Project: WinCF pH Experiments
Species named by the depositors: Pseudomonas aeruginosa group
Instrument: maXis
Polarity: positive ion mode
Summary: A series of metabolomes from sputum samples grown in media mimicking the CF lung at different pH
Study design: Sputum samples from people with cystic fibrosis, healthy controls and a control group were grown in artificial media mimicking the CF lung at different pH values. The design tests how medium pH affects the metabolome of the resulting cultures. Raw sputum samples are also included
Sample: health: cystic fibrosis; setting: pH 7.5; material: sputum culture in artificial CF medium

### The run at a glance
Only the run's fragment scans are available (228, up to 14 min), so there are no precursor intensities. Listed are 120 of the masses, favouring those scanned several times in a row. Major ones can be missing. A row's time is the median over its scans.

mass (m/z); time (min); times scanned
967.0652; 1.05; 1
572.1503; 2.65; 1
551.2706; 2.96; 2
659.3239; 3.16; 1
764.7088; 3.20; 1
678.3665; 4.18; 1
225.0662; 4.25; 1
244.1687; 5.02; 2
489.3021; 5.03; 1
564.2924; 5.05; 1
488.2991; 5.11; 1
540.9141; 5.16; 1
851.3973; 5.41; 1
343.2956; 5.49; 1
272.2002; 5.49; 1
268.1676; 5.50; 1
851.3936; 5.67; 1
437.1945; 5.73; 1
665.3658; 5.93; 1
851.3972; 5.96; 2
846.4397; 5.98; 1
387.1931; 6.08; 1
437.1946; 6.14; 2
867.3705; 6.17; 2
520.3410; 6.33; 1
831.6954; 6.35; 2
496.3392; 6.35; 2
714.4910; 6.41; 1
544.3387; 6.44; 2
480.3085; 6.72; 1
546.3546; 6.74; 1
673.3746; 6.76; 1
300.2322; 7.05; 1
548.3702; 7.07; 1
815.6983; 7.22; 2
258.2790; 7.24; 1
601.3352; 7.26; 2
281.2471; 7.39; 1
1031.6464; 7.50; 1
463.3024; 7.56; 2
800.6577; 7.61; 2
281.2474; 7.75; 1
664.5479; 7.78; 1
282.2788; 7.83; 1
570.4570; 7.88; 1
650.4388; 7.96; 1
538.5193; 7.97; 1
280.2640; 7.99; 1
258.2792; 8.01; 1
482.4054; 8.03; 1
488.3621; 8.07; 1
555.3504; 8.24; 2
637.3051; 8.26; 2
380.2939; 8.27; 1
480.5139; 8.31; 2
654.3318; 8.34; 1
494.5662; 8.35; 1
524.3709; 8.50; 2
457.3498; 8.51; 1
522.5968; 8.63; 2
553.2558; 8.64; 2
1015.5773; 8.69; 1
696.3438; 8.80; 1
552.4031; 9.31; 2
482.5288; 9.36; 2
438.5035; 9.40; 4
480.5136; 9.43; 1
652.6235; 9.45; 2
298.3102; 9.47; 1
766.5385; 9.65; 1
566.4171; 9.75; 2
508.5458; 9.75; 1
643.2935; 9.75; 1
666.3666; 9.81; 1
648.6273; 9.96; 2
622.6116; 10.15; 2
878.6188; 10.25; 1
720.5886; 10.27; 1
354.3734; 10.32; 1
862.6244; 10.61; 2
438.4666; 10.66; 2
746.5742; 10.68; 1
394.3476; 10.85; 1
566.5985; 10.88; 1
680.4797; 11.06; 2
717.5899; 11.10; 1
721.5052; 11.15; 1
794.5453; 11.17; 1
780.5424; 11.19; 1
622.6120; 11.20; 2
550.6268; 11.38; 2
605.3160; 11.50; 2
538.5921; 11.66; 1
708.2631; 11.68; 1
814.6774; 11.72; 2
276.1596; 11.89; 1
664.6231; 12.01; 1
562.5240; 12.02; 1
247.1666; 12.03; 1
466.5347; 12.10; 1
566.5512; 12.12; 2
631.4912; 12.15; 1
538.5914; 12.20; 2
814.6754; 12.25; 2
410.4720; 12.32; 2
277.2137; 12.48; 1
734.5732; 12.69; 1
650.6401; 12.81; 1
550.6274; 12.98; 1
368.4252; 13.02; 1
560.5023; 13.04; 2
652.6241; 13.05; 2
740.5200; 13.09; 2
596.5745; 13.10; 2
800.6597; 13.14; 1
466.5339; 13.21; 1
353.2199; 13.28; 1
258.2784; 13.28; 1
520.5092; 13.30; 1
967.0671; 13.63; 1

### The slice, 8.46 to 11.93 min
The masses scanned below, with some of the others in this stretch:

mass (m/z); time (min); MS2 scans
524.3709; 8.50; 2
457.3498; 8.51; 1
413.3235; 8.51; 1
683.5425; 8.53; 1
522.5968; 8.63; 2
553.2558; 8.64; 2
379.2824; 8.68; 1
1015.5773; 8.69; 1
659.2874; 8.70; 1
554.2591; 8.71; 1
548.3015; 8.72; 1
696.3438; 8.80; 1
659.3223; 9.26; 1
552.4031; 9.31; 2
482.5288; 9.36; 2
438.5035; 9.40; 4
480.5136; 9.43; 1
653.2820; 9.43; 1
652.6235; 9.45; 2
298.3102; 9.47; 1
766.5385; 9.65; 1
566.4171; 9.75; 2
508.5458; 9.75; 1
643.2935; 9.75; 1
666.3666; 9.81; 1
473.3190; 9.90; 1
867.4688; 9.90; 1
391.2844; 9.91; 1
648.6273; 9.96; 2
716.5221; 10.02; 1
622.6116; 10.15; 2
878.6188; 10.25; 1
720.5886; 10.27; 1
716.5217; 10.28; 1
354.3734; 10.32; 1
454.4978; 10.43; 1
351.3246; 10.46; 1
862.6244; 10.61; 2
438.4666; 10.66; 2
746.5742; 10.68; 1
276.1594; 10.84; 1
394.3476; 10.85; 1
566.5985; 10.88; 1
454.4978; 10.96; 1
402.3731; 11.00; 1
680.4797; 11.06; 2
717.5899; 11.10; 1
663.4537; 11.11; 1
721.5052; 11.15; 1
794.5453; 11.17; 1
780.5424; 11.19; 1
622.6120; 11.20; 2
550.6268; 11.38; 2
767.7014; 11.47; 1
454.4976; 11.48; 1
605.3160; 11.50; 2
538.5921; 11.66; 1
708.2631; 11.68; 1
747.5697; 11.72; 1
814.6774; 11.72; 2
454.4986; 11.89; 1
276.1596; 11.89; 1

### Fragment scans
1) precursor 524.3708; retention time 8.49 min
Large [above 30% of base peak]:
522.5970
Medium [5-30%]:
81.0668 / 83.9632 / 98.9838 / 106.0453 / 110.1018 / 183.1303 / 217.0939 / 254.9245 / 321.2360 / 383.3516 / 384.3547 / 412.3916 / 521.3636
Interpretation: Tentative composition C26H55NO7P+. Much of the strong signal is not assigned to this ion.

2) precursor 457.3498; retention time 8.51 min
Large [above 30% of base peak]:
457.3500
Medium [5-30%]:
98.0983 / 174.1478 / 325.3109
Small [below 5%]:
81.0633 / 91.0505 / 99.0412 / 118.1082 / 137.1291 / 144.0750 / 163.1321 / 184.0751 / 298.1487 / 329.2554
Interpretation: Small ions: 163.1321 C8H19O3+. Formula: undetermined. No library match.

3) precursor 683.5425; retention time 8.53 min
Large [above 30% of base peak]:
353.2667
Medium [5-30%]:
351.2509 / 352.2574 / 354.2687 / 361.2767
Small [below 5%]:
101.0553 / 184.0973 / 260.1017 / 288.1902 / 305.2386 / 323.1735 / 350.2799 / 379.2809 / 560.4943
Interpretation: Tentative composition C38H76NaO8+. A better scan would help confirm this. Confidence 0.71.
Annotated peaks:
379.2809 C21H40NaO4+

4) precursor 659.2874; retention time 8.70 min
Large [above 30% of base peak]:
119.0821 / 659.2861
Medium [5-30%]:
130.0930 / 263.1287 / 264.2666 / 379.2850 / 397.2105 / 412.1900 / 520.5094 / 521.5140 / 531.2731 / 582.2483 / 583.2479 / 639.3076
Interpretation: Formula: undetermined. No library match.

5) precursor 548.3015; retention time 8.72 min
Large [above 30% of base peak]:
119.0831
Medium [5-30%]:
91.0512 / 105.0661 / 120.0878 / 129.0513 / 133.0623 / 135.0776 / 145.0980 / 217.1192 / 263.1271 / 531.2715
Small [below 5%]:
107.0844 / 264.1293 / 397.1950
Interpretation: Tentative composition C34H38N5O2+. Much of the strong signal is not assigned to this ion.

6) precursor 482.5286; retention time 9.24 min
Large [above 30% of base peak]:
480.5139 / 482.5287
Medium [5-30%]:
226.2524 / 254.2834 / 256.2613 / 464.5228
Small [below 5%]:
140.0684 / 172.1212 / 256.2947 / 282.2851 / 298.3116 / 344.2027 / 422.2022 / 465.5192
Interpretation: Tentative composition C32H68NO+. A better scan would help confirm this.

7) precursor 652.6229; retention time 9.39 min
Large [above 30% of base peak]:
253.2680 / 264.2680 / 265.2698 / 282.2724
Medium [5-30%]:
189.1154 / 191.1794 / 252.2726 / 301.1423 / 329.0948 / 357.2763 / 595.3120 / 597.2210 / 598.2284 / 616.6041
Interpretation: Tentative composition C41H82NO4+.

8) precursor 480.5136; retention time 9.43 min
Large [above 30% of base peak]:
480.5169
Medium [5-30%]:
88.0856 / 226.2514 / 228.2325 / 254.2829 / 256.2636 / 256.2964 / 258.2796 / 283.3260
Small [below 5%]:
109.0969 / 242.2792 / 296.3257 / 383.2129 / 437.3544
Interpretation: Tentative composition C32H66NO+.

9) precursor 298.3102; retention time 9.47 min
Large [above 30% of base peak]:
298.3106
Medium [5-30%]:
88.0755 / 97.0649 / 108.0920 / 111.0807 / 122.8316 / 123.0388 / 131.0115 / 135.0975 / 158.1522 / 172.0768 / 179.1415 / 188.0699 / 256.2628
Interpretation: The ion is C19H40NO+.

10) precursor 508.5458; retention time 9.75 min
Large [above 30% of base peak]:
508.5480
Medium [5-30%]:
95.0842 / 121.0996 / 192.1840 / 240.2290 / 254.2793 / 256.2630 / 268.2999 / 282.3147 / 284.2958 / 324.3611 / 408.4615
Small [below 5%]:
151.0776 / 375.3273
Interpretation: Tentative composition C34H70NO+. A better scan would help confirm this.

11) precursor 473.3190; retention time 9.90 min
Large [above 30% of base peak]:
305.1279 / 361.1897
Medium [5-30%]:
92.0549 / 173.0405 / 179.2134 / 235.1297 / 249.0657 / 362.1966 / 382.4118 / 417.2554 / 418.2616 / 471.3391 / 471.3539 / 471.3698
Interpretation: The ion is C29H46O3P+. A better scan would help confirm this.

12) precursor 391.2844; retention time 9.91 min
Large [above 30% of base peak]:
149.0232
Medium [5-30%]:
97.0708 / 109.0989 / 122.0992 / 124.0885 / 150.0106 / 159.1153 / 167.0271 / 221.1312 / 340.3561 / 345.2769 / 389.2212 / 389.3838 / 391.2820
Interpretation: The ion is C24H39O4+. Much of the strong signal is not assigned to this ion.

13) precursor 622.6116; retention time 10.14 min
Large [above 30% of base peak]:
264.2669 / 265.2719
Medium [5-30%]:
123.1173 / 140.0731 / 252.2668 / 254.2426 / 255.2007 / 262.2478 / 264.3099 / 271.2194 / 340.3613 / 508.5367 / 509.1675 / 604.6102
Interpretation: Likely formula C40H79NO3 ([M+H]+, ion C40H80NO3+).

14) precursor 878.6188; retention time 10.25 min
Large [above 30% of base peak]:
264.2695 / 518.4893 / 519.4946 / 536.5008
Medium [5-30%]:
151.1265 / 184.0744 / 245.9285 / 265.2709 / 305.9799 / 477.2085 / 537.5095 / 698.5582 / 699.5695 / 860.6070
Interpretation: Losses from the precursor: H2O to 860.6070, C6H12O6 to 698.5582. Formula: undetermined. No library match.

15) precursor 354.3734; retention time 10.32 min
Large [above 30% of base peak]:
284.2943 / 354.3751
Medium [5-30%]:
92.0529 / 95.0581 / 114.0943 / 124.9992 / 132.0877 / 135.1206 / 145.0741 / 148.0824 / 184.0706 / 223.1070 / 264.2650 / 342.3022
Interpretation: Tentative composition C23H48NO+. Much of the strong signal is not assigned to this ion.

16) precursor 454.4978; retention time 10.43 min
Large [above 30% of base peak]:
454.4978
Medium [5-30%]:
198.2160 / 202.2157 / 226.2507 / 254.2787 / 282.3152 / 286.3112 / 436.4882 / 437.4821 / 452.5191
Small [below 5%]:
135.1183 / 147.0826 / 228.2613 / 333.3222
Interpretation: The ion is C30H64NO+. A better scan would help confirm this.

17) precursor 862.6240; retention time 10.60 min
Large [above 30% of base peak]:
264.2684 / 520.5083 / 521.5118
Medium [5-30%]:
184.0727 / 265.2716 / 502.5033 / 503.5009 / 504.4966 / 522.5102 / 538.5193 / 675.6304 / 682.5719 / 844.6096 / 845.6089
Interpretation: Tentatively the lipid Hex2Cer 34:1;O2 (C46H87NO13, [M+H]+). Confidence 0.59.
Annotated peaks:
844.6096 C46H86NO12+ (H2O lost)
675.6304 C44H83O4+
538.5193 C34H68NO3+
520.5083 C34H66NO2+
264.2684 C18H34N+

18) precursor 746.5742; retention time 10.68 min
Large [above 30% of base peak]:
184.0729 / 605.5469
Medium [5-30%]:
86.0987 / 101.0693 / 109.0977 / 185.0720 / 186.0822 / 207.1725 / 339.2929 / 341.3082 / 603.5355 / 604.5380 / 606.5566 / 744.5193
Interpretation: The ion is C41H81NO8P+. Confidence 0.92. Class: Glycerophospholipids. A better scan would help confirm this.
Annotated peaks:
606.5566 C35H77NO4P+
605.5469 C39H73O4+
604.5380 C39H72O4+•
603.5355 C39H71O4+
341.3082 C24H39N+•
339.2929 C24H37N+•
184.0729 C5H15NO4P+

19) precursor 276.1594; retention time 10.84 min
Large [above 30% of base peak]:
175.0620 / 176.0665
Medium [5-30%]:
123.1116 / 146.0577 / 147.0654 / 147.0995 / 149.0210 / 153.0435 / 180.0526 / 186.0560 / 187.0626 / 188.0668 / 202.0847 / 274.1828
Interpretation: Likely formula C16H21NO3 ([M+H]+, ion C16H22NO3+). Much of the strong signal is not assigned to this ion.

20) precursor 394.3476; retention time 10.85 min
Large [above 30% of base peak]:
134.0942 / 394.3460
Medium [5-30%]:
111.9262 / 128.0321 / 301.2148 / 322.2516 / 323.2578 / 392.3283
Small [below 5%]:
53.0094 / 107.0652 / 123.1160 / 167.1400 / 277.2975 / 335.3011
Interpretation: Tentative composition C28H44N+.

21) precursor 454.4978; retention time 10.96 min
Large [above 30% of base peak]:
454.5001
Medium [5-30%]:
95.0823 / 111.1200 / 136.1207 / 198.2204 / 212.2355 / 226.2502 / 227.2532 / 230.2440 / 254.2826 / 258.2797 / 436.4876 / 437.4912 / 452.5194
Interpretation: The ion is C30H64NO+. A better scan would help confirm this.

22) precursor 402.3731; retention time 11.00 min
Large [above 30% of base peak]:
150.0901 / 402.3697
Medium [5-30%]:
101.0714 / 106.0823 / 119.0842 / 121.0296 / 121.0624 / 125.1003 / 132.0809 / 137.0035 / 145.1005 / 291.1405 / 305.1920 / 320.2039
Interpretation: Tentative composition C27H48NO+.

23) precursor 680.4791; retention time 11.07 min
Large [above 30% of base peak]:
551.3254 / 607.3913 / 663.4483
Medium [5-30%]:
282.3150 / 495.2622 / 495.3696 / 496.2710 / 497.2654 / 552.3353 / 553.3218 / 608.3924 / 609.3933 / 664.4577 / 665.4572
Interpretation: [M+NH4]+ of C42H63O4P, probably Tris(2,4-di-tert-butylphenyl)phosphate, CC(C)(C)c1ccc(OP(=O)(Oc2ccc(C(C)(C)C)cc2C(C)(C)C)Oc2ccc(C(C)(C)C)cc2C(C)(C)C)c(C(C)(C)C)c1. Confidence 0.79. Class: Organic phosphoric acids and derivatives.
Chance of each structure for C42H63O4P [M+NH4]+:
Tris(2,4-di-tert-butylphenyl)phosphate, CC(C)(C)c1ccc(OP(=O)(Oc2ccc(C(C)(C)C)cc2C(C)(C)C)Oc2ccc(C(C)(C)C)cc2C(C)(C)C)c(C(C)(C)C)c1, p=0.79
not listed, p=0.21
Annotated peaks:
664.4577 C42H65O4P+•
607.3913 C38H56O4P+ (C4H11N lost)
552.3353 C34H49O4P+•
551.3254 C34H48O4P+
496.2710 C30H41O4P+•
495.2622 C30H40O4P+
282.3150 C19H40N+

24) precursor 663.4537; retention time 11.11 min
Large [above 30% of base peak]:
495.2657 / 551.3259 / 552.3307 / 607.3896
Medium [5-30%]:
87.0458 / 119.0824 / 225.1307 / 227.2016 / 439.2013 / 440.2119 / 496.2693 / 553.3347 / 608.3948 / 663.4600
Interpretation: Appears at about the same time as scan 23, and together they fit one molecule, C42H63O4P, as [M+NH4]+ there and [M+H]+ here. Tentatively Tris(2,4-di-tert-butylphenyl)phosphate, CC(C)(C)c1ccc(OP(=O)(Oc2ccc(C(C)(C)C)cc2C(C)(C)C)Oc2ccc(C(C)(C)C)cc2C(C)(C)C)c(C(C)(C)C)c1 (C42H63O4P, [M+H]+). Confidence 0.55. Class: Organic phosphoric acids and derivatives.
Chance of each structure for C42H63O4P [M+H]+:
Tris(2,4-di-tert-butylphenyl)phosphate, CC(C)(C)c1ccc(OP(=O)(Oc2ccc(C(C)(C)C)cc2C(C)(C)C)Oc2ccc(C(C)(C)C)cc2C(C)(C)C)c(C(C)(C)C)c1, p=0.55
tris(2,6-ditert-butylphenyl) phosphate, CC(C)(C)c1cccc(C(C)(C)C)c1OP(=O)(Oc1c(C(C)(C)C)cccc1C(C)(C)C)Oc1c(C(C)(C)C)cccc1C(C)(C)C, p=0.06
tris(2,5-ditert-butylphenyl) phosphate, CC(C)(C)c1ccc(C(C)(C)C)c(OP(=O)(Oc2cc(C(C)(C)C)ccc2C(C)(C)C)Oc2cc(C(C)(C)C)ccc2C(C)(C)C)c1, p=0.04
tris(2,3-ditert-butylphenyl) phosphate, CC(C)(C)c1cccc(OP(=O)(Oc2cccc(C(C)(C)C)c2C(C)(C)C)Oc2cccc(C(C)(C)C)c2C(C)(C)C)c1C(C)(C)C, p=0.03
not listed, p=0.32
Annotated peaks:
663.4600 C42H64O4P+ precursor
608.3948 C38H57O4P+•
607.3896 C38H56O4P+ (C4H8 lost)
551.3259 C34H48O4P+
495.2657 C30H40O4P+
440.2119 C26H33O4P+•
439.2013 C26H32O4P+

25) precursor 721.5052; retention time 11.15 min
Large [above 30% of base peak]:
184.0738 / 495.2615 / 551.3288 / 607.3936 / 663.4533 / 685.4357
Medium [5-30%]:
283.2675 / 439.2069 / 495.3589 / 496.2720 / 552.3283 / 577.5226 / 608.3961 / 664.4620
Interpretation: Tentative composition C44H70N2O4P+. Another ion of the same compound would help confirm this. Confidence 0.81.
Annotated peaks:
664.4620 C42H65O4P+•
663.4533 C42H64O4P+ (C2H6N2 lost)
577.5226 C40H67NO+•
551.3288 C34H48O4P+
496.2720 C30H41O4P+•
184.0738 C5H15NO4P+

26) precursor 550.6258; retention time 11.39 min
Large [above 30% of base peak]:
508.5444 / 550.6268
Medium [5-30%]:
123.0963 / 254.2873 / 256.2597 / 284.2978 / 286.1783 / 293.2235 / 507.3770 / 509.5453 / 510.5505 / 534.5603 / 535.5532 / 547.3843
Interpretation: Tentative composition C38H80N+. A better scan would help confirm this. Much of the strong signal is not assigned to this ion.

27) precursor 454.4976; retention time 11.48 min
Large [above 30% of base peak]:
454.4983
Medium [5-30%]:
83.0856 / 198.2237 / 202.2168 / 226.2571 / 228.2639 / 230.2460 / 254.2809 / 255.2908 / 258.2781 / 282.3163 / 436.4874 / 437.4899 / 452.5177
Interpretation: Tentative composition C30H64NO+.

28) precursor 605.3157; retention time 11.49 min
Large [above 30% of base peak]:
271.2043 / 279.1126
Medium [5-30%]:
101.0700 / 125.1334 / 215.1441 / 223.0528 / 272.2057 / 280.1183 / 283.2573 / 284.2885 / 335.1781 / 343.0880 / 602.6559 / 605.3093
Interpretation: Tentatively Bis (2,4-di-tert-butylphenyl) pentaerythritol diphosphite, CC(C)(C)c1ccc(OP2OCC3(CO2)COP(Oc2ccc(C(C)(C)C)cc2C(C)(C)C)OC3)c(C(C)(C)C)c1 (C33H50O6P2, [M+H]+).

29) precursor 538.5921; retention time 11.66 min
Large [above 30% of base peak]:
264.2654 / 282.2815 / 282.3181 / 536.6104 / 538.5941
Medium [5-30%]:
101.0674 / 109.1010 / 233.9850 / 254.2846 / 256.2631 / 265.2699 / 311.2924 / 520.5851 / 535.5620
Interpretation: Tentative composition C36H76NO+. A better scan would help confirm this. Much of the strong signal is not assigned to this ion.

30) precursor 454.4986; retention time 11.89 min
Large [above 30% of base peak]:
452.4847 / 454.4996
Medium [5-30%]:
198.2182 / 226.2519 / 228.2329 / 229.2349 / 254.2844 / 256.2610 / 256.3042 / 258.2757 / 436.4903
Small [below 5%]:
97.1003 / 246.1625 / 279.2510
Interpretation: Tentative composition C30H64NO+.

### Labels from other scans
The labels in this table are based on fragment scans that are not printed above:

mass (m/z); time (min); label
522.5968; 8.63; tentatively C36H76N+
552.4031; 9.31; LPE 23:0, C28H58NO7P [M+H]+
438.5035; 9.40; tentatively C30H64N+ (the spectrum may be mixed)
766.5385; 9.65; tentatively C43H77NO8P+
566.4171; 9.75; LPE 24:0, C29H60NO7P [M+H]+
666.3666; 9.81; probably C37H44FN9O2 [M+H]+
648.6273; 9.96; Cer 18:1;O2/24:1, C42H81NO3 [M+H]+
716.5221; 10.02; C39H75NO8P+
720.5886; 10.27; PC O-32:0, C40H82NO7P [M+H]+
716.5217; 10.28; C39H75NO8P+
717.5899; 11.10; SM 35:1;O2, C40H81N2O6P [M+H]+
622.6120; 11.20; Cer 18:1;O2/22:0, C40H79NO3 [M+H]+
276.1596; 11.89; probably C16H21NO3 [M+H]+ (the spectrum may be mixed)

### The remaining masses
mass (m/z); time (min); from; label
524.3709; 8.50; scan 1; tentatively C26H55NO7P+ (the spectrum may be mixed)
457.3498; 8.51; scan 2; unassigned
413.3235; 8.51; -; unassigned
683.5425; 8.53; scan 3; tentatively C38H76NaO8+
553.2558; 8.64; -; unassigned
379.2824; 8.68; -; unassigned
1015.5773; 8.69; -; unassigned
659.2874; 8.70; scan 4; unassigned
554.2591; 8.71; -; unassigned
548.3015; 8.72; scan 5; tentatively C34H38N5O2+ (the spectrum may be mixed)
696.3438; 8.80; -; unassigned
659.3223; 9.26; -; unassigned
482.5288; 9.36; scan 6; tentatively C32H68NO+
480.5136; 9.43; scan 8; tentatively C32H66NO+
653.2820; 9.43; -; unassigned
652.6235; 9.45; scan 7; tentatively C41H82NO4+
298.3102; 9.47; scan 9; probably C19H40NO+
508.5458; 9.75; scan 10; tentatively C34H70NO+
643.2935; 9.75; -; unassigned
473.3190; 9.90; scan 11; probably C29H46O3P+
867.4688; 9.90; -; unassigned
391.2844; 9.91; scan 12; probably C24H39O4+ (the spectrum may be mixed)
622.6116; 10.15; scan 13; probably C40H79NO3 [M+H]+
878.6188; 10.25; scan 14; unassigned
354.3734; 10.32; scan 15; tentatively C23H48NO+ (the spectrum may be mixed)
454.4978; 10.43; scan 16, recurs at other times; probably C30H64NO+ (perhaps background, or a peak's tail)
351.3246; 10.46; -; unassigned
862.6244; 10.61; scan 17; tentatively Hex2Cer 34:1;O2, C46H87NO13 [M+H]+
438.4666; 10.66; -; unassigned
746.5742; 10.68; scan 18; probably C41H81NO8P+
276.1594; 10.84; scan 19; probably C16H21NO3 [M+H]+ (the spectrum may be mixed)
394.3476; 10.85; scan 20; tentatively C28H44N+
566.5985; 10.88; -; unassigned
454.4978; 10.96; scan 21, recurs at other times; probably C30H64NO+ (perhaps background, or a peak's tail)
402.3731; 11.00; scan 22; tentatively C27H48NO+
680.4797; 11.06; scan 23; likely Tris(2,4-di-tert-butylphenyl)phosphate, C42H63O4P [M+NH4]+, usually a lab contaminant
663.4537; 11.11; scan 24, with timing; probably [M+H]+ of the molecule that gives 680.4797 (likely Tris(2,4-di-tert-butylphenyl)phosphate), usually a lab contaminant
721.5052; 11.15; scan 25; tentatively C44H70N2O4P+
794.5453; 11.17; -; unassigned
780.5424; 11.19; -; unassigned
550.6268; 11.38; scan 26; tentatively C38H80N+ (the spectrum may be mixed)
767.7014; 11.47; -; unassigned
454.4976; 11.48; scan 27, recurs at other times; tentatively C30H64NO+ (perhaps background, or a peak's tail)
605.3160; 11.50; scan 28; tentatively Bis (2,4-di-tert-butylphenyl) pentaerythritol diphosphite, C33H50O6P2 [M+H]+, usually a lab contaminant
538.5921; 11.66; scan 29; tentatively C36H76NO+ (the spectrum may be mixed)
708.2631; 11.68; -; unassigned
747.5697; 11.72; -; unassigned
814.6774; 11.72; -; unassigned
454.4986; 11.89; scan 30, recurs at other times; tentatively C30H64NO+ (perhaps background, or a peak's tail)

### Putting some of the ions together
- At 11.06 min, 2 masses probably come from one molecule, likely Tris(2,4-di-tert-butylphenyl)phosphate (C42H63O4P), usually a lab contaminant: 680.4797 [M+NH4]+ and 663.4537 [M+H]+.